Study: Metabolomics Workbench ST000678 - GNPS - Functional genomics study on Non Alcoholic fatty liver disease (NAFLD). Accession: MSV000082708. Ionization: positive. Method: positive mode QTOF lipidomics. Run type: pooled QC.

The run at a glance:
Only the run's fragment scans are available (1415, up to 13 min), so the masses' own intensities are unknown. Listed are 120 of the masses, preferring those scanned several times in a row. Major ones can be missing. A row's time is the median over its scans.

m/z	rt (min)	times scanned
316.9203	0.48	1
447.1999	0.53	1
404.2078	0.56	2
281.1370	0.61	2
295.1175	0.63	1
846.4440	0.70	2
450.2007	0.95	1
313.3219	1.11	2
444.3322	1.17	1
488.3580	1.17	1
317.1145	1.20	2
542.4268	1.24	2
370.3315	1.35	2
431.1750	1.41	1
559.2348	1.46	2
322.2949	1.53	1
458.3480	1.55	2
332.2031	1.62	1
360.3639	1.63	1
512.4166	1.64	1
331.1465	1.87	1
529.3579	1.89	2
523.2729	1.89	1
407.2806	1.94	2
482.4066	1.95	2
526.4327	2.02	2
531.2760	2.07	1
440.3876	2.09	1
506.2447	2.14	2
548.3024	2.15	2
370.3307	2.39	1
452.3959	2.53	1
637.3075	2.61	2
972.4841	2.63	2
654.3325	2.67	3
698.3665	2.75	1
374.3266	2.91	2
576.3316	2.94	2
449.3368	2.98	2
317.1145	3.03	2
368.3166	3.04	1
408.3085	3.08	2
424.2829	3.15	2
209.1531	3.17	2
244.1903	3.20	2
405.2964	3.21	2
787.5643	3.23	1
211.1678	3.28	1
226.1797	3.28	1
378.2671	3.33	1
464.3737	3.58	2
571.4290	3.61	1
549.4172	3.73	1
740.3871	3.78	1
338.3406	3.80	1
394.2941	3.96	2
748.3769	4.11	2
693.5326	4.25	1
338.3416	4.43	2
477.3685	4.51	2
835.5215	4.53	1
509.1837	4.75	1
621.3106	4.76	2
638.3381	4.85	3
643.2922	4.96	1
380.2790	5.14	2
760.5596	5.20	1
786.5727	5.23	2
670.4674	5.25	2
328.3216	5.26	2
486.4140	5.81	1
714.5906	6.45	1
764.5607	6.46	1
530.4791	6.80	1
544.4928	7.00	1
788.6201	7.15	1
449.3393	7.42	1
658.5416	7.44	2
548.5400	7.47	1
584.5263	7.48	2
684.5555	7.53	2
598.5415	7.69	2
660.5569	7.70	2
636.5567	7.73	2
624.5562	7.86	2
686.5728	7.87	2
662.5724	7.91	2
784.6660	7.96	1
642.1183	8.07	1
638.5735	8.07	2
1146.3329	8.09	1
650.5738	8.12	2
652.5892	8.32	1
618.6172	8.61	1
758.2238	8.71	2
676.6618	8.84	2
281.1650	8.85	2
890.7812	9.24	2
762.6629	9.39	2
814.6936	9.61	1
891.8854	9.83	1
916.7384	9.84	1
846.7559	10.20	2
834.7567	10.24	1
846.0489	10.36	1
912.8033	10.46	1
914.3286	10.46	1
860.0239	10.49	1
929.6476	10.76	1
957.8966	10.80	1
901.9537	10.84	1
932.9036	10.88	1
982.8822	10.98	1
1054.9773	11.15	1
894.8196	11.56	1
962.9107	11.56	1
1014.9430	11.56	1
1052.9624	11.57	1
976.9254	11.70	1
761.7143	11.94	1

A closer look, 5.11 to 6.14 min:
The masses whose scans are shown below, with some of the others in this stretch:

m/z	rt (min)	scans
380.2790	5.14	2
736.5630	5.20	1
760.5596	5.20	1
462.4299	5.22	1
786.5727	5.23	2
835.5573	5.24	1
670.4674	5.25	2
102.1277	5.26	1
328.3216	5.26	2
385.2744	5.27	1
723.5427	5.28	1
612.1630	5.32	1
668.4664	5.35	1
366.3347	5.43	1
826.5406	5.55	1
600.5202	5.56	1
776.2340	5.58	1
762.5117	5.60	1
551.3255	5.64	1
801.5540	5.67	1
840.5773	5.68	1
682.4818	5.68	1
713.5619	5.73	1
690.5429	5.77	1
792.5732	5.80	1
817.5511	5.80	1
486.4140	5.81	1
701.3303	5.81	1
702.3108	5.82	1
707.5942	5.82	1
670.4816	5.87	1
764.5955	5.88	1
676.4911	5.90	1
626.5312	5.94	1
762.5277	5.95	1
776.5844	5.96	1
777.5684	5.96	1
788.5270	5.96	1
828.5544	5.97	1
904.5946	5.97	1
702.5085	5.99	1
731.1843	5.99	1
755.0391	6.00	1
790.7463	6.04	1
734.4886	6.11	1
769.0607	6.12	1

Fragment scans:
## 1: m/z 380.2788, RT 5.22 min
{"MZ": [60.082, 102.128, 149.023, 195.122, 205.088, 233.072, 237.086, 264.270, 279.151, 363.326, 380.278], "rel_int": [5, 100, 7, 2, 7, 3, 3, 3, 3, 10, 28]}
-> Fragments with one fitting formula: 102.128 C6H16N+, 60.082 C3H10N+. Ranked ion formulas (unconfirmed): C22H38NO4+ 0.37. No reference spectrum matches.

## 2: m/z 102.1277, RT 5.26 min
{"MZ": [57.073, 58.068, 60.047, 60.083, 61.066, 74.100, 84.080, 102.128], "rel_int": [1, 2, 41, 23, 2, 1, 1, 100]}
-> Tentative composition C6H16N+.

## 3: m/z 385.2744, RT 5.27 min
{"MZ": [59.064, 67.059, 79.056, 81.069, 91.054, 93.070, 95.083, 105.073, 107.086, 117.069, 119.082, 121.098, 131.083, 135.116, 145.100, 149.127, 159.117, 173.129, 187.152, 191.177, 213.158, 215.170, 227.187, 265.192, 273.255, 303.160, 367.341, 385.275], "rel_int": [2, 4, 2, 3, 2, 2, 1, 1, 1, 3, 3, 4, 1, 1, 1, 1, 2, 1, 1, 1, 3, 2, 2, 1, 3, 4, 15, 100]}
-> Tentative composition C25H37O3+.

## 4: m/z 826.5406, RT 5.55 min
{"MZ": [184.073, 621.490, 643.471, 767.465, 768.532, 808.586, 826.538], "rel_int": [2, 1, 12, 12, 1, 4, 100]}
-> Likely formula C46H78NO8P ([M+Na]+, ion C46H78NNaO8P+). (p = 0.99). Class: Glycerophospholipids.
Annotated peaks:
- 767.465: C43H69NaO8P+
- 826.538: C46H78NNaO8P+ (precursor)

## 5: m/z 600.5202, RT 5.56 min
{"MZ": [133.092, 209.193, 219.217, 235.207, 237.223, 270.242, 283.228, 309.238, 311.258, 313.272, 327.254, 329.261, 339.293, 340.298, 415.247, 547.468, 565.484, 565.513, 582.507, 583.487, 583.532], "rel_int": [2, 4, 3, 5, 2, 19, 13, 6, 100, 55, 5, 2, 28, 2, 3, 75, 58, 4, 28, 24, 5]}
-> The ion is C35H70NO6+. (p = 0.99).
Annotated peaks:
- 235.207: C16H27O+
- 270.242: C16H32NO2+
- 283.228: C17H31O3+
- 311.258: C19H35O3+
- 313.272: C19H37O3+
- 327.254: C19H35O4+
- 565.484: C35H65O5+
- 582.507: C35H68NO5+

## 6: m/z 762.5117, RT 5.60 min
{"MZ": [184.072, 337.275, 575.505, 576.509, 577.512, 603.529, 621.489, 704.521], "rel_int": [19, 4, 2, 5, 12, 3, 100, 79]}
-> The ion is C43H73NO8P+. (p = 0.99). Class: Glycerophospholipids.
Annotated peaks:
- 184.072: C5H15NO4P+
- 621.489: C41H65O4+

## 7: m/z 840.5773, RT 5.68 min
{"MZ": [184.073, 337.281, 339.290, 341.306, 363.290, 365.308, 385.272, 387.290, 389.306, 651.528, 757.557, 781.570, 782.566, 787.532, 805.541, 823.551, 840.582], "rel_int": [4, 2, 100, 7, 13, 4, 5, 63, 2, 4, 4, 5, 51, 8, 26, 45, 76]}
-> Mass differences fit NH3 to 823.551, H2O + NH3 to 805.541. No confident formula. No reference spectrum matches.

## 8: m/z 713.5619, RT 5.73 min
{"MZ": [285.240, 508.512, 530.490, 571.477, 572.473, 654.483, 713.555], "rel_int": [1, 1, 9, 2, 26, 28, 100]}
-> [M+Na]+ of SM 33:0;O2, C38H79N2O6P. (p = 0.95).
Annotated peaks:
- 654.483: C35H70NNaO6P+
- 713.555: C38H79N2NaO6P+ (precursor)

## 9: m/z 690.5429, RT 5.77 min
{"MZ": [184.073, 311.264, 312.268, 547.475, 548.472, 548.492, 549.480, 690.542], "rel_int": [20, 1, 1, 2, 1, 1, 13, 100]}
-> ether phosphatidylcholine; PC O-30:1; C38H76NO7P; [M+H]+. Sum composition; the individual chains are not resolved.
Annotated peaks:
- 184.073: C5H15NO4P+
- 690.542: C38H77NO7P+ (precursor)

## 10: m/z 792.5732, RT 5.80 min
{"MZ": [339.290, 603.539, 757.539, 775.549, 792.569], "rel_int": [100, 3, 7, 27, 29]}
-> Likely formula C42H79O10P ([M+NH4]+, ion C42H83NO10P+). (p = 0.97).
Annotated peaks:
- 339.290: C21H39O3+
- 757.539: C42H78O9P+
- 775.549: C42H80O10P+
- 792.569: C42H83NO10P+ (precursor)

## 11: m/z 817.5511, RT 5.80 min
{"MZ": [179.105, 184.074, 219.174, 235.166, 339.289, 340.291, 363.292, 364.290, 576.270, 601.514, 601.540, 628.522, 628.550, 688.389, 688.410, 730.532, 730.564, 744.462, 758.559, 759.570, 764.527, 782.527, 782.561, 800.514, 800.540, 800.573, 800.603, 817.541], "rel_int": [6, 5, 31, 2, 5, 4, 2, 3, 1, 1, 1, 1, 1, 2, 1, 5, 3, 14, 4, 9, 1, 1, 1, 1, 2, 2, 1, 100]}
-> The ion is C48H73N4O7+. (p = 0.94).
Annotated peaks:
- 179.105: C9H13N3O+•
- 219.174: C15H23O+
- 235.166: C10H23N2O4+
- 339.289: C21H39O3+
- 576.270: C32H38N3O7+
- 817.541: C48H73N4O7+ (precursor)
Ranked candidates for C48H69N3O7 [M+NH4]+:
- CC(C)(C)c1cc(Cn2c(=O)n(Cc3cc(C(C)(C)C)c(O)c(C(C)(C)C)c3)c(=O)n(Cc3cc(C(C)(C)C)c(O)c(C(C)(C)CO)c3)c2=O)cc(C(C)(C)C)c1O (in silico) (8%)
- CC(C)(C)c1cc(Cn2c(=O)n(Cc3cc(C(C)(C)C)c(O)c(C(C)(C)C)c3)c(=O)n(Cc3cc(C(C)(C)C)c(O)c(C(C)(C)C)c3O)c2=O)cc(C(C)(C)C)c1O (in silico) (6%)
- other (86%)

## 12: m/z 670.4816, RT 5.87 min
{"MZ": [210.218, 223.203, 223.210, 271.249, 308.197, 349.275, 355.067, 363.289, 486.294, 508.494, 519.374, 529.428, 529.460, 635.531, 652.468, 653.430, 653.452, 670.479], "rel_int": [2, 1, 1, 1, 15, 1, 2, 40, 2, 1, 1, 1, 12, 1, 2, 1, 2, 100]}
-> Likely formula C37H68NO7P ([M+H]+, ion C37H69NO7P+). (p = 0.96).
Annotated peaks:
- 308.197: C14H31NO4P+
- 363.289: C23H39O3+
- 529.460: C35H61O3+
- 652.468: C37H67NO6P+
- 653.452: C37H66O7P+
- 670.479: C37H69NO7P+ (precursor)

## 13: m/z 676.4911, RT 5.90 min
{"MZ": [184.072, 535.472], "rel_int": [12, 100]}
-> The ion is C36H71NO8P+. (p = 0.98).
Annotated peaks:
- 184.072: C5H15NO4P+
- 535.472: C34H63O4+

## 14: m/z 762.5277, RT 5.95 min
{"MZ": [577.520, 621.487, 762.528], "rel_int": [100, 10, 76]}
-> The ion is C40H77NO10P+. (p = 1.00).
Annotated peaks:
- 577.520: C37H69O4+
- 621.487: C34H70O7P+
- 762.528: C40H77NO10P+ (precursor)

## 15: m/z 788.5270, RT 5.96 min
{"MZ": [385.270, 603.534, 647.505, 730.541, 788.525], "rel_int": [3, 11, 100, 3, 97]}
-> The ion is C45H75NO8P+. (p = 0.90).
Annotated peaks:
- 603.534: C39H71O4+
- 647.505: C43H67O4+
- 788.525: C45H75NO8P+ (precursor)

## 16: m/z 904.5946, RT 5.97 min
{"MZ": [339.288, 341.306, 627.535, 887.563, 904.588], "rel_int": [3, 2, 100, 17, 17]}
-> Likely formula C47H83O13P ([M+NH4]+, ion C47H87NO13P+). (p = 1.00).
Annotated peaks:
- 627.535: C41H71O4+
- 887.563: C47H84O13P+
- 904.588: C47H87NO13P+ (precursor)

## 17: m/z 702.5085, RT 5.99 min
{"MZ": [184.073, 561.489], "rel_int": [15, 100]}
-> The ion is C38H73NO8P+. (p = 0.94).
Annotated peaks:
- 184.073: C5H15NO4P+
- 561.489: C36H65O4+

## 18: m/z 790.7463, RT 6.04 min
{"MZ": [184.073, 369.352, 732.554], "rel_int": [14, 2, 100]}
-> Tentative composition C54H96NO2+. Much of the strong signal is not assigned to this ion.

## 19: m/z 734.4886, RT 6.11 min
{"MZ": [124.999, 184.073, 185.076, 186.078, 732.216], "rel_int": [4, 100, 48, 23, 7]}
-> A weak lead: PS 32:2, C38H70NO10P, [M+H]+. The selected precursor is its M+2 isotope peak. (p = 0.62)

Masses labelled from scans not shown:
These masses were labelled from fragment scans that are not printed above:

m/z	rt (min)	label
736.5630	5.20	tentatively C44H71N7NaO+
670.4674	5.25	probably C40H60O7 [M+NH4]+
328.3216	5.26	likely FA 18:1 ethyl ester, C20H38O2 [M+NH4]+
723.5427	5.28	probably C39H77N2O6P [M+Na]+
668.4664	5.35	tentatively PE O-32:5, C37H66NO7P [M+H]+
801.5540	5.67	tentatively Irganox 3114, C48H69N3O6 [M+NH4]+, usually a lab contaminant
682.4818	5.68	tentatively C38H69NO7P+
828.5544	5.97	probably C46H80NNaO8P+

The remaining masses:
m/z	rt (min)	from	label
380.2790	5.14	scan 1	unassigned
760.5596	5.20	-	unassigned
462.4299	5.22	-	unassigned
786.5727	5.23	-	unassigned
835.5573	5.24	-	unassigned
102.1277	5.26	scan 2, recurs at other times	tentatively C6H16N+ (perhaps background, or a peak's tail)
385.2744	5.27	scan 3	tentatively C25H37O3+
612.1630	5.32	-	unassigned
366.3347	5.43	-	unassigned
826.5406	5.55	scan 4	probably C46H78NO8P [M+Na]+
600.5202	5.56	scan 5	C35H70NO6+
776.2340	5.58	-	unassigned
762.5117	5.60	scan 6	C43H73NO8P+
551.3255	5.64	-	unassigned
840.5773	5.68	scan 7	unassigned
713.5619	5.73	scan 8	SM 33:0;O2, C38H79N2O6P [M+Na]+
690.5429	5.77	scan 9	PC O-30:1, C38H76NO7P [M+H]+
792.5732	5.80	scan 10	probably C42H79O10P [M+NH4]+
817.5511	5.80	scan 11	C48H73N4O7+
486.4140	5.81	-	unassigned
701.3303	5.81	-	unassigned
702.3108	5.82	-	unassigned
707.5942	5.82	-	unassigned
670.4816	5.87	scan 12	probably C37H68NO7P [M+H]+
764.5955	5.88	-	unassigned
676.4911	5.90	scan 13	C36H71NO8P+
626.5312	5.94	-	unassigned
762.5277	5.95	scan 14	C40H77NO10P+
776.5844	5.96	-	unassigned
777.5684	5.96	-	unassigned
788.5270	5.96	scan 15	C45H75NO8P+
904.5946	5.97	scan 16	probably C47H83O13P [M+NH4]+
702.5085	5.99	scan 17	C38H73NO8P+
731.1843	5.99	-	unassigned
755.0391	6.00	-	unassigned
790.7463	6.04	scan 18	tentatively C54H96NO2+ (the spectrum may be mixed)
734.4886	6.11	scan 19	perhaps an isotope peak of C38H71NO10P+
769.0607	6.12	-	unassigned